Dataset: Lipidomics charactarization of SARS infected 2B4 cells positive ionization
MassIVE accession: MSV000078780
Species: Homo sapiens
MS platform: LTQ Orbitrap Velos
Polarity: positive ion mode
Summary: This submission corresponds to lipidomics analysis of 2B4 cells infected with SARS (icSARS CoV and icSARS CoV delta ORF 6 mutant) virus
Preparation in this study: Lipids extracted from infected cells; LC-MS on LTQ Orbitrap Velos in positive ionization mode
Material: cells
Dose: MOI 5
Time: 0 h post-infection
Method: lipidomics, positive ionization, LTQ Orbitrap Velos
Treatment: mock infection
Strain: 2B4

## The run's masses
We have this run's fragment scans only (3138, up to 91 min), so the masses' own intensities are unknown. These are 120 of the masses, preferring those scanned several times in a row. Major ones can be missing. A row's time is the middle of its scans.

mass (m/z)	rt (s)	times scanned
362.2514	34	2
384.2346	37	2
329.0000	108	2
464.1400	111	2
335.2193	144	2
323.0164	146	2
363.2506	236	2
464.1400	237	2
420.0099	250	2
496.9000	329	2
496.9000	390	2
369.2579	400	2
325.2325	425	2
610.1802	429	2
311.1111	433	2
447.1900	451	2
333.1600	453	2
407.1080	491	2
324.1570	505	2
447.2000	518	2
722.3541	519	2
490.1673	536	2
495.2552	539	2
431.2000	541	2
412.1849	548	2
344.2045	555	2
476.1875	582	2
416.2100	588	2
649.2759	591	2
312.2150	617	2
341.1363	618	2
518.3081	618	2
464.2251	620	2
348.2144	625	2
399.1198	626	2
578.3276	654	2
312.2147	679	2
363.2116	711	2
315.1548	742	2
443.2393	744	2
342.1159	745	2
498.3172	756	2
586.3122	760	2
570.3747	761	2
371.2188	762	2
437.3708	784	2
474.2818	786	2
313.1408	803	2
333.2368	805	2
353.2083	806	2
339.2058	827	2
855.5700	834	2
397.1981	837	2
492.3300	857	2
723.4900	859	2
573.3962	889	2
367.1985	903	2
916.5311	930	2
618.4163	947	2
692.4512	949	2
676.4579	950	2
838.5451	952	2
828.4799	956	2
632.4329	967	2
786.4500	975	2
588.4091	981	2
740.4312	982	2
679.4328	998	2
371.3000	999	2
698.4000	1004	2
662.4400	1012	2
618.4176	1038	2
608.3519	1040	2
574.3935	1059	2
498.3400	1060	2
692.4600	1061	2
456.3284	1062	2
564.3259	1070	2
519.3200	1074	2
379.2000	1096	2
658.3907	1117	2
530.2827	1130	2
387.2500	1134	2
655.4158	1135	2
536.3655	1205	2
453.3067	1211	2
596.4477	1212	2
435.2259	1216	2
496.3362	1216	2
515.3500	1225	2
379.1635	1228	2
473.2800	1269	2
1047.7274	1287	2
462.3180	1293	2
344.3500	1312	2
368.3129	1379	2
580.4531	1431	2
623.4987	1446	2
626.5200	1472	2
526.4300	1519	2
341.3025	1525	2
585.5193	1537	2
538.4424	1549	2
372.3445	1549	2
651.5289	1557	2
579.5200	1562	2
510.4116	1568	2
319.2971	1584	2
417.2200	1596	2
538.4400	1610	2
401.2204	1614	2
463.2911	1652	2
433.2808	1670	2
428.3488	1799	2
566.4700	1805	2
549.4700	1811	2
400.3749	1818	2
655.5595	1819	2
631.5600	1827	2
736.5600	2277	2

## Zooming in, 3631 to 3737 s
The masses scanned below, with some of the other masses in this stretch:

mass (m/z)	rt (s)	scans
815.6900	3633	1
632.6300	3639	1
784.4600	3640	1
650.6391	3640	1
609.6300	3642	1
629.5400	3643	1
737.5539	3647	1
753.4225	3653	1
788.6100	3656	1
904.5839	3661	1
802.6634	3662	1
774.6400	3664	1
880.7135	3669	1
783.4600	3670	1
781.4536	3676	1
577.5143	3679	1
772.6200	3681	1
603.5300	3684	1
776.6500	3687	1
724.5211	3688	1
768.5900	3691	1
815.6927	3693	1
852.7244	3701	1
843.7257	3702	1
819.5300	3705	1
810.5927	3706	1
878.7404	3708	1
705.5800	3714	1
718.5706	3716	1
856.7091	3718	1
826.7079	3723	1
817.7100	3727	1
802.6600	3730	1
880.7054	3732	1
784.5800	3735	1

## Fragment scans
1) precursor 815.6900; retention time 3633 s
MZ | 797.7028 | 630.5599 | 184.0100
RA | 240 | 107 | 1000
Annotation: Composition C47H96N2O6P+; not identified further.

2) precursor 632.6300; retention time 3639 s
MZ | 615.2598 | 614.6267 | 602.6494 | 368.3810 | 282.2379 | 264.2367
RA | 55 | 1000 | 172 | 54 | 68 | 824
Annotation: Composition C42H82NO2+; not identified further. A better scan would help confirm this.

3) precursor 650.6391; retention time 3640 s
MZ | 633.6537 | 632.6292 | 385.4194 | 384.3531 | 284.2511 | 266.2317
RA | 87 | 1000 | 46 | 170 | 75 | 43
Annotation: Ion C42H84NO3+, likely [M+H]+ of C42H83NO3; structure open.
Peak assignments:
  632.6292 C42H82NO2+ loss of H2O

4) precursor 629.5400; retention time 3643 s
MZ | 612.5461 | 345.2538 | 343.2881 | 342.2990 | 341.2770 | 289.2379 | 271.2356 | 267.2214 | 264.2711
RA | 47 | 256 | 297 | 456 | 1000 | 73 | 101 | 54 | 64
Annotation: Tentative formulas, best first: C36H73N2O6+, score 0.10.

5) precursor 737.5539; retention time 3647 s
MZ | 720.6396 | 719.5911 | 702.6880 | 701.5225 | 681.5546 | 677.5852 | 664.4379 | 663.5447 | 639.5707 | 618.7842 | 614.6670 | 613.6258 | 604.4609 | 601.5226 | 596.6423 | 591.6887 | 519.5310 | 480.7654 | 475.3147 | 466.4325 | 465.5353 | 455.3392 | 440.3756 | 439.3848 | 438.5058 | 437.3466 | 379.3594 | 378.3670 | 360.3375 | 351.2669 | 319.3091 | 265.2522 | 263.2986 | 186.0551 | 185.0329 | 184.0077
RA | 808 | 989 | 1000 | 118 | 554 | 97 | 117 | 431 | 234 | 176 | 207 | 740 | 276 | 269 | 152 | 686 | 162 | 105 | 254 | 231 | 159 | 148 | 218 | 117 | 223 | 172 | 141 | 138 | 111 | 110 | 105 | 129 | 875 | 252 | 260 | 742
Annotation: Ion formula probably C42H78N2O6P+. A better scan would help confirm this.

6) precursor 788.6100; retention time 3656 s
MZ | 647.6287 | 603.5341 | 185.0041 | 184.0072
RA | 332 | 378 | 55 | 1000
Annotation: Ion formula probably C44H87NO8P+. A better scan would help confirm this.

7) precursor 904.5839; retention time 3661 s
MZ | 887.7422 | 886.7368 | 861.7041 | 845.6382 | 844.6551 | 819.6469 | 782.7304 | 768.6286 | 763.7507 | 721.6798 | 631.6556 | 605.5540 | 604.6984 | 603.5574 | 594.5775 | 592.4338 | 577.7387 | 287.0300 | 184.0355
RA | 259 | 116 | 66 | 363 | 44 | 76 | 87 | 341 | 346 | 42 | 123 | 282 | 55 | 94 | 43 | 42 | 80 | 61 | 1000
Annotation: Ion formula probably C47H87NO13P+.
Peak assignments:
  184.0355 C4H11NO5P+
  287.0300 C11H12O7P+
  594.5775 C38H76NO3+
  768.6286 C45H86NO8+

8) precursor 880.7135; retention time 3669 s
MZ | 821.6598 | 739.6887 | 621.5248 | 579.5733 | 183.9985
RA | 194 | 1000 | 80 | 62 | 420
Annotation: Likely the lipid PC O-44:4 (C52H98NO7P, [M+H]+). A better scan would help confirm this.
Peak assignments:
  183.9985 C3H7NO6P+
  739.6887 C50H91O3+
  821.6598 C49H92NO6P+•

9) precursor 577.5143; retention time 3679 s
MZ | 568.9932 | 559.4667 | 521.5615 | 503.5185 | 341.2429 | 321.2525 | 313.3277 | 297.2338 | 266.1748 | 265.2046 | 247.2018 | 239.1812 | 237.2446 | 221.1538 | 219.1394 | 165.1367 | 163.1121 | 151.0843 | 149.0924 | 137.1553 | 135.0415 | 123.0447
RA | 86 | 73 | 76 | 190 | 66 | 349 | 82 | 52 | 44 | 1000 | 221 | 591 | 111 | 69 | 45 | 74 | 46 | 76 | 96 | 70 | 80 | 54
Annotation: Composition C37H69O4+; not identified further. A better scan would help confirm this.

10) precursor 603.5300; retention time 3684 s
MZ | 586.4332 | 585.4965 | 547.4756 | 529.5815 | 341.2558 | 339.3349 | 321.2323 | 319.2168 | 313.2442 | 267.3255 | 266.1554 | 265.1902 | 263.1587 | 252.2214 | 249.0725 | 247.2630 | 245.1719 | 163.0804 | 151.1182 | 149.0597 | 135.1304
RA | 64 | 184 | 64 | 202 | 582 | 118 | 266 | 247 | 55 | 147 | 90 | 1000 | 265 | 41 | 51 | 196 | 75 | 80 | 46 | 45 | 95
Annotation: Ion formula probably C39H71O4+. A better scan would help confirm this. Some main peaks are unassigned, so the spectrum may be mixed.

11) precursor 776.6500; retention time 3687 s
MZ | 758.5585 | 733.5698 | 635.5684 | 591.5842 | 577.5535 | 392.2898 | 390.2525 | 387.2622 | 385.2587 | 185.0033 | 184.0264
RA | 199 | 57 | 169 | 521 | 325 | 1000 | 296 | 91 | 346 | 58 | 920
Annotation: Likely the lipid PC O-36:0 (C44H90NO7P, [M+H]+). A better scan would help confirm this.
Peak assignments:
  184.0264 C8H9O3P+•
  392.2898 C20H43NO4P+
  577.5535 C38H73O3+
  591.5842 C43H75+
  635.5684 C37H80O5P+

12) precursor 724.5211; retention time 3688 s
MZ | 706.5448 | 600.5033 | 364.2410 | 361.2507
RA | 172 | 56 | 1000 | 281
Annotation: Composition C41H75NO7P+; not identified further. A better scan would help confirm this.

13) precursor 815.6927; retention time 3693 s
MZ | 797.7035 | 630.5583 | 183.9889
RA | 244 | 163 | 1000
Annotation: Ion formula probably C47H96N2O6P+. A better scan would help confirm this.

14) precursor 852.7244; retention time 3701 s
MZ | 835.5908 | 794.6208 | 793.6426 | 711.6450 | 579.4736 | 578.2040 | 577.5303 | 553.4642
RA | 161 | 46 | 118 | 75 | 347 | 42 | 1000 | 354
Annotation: Composition C51H98NO8+; not identified further. A better scan would help confirm this.

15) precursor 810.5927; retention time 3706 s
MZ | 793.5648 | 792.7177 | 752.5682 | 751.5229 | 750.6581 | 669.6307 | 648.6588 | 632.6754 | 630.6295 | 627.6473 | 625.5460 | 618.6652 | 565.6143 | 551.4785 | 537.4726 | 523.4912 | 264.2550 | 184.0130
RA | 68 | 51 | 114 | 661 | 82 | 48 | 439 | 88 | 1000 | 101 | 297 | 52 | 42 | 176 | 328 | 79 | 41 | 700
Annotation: Ion formula probably C44H86NNaO8P+. Class: Glycerophospholipids. This ion alone may not settle the call.
Peak assignments:
  184.0130 C5H8NNaO3P+
  648.6588 C43H86NO2+
  751.5229 C41H77NaO8P+ loss of C3H9N
  752.5682 C44H81O7P+•
  793.5648 C44H83NaO8P+ loss of NH3

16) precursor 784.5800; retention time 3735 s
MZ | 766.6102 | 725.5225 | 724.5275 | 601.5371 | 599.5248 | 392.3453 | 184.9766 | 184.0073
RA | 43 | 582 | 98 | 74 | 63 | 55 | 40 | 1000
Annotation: Ion formula probably C44H83NO8P+. A better scan would help confirm this.

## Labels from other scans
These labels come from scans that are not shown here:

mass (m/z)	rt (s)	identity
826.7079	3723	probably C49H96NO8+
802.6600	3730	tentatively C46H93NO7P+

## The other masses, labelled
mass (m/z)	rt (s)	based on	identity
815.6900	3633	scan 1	probably C47H96N2O6P+
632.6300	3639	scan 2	probably C42H82NO2+
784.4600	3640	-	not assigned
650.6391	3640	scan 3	probably C42H83NO3 [M+H]+
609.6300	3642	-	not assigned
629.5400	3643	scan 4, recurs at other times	not assigned (perhaps background, or a peak's tail)
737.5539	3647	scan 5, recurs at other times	tentatively C42H78N2O6P+ (perhaps background, or a peak's tail)
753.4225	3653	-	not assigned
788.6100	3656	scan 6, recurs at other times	tentatively C44H87NO8P+ (perhaps background, or a peak's tail)
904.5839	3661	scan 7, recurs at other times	tentatively C47H87NO13P+ (perhaps background, or a peak's tail)
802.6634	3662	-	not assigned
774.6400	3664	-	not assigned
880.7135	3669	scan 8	likely PC O-44:4, C52H98NO7P [M+H]+
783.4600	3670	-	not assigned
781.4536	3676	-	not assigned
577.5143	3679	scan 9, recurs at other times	probably C37H69O4+ (perhaps background, or a peak's tail)
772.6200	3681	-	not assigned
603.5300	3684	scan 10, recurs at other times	tentatively C39H71O4+ (the spectrum may be mixed) (perhaps background, or a peak's tail)
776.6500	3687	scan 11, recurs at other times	likely PC O-36:0, C44H90NO7P [M+H]+ (perhaps background, or a peak's tail)
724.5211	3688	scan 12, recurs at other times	probably C41H75NO7P+ (perhaps background, or a peak's tail)
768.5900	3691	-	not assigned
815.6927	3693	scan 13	tentatively C47H96N2O6P+
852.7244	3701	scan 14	probably C51H98NO8+
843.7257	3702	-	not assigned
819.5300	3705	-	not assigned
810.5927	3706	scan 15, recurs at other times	tentatively C44H86NNaO8P+ (perhaps background, or a peak's tail)
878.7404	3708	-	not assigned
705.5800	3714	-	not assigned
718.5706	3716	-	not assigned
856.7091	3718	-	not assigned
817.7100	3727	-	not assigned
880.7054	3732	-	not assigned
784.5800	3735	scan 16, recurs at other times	tentatively C44H83NO8P+ (perhaps background, or a peak's tail)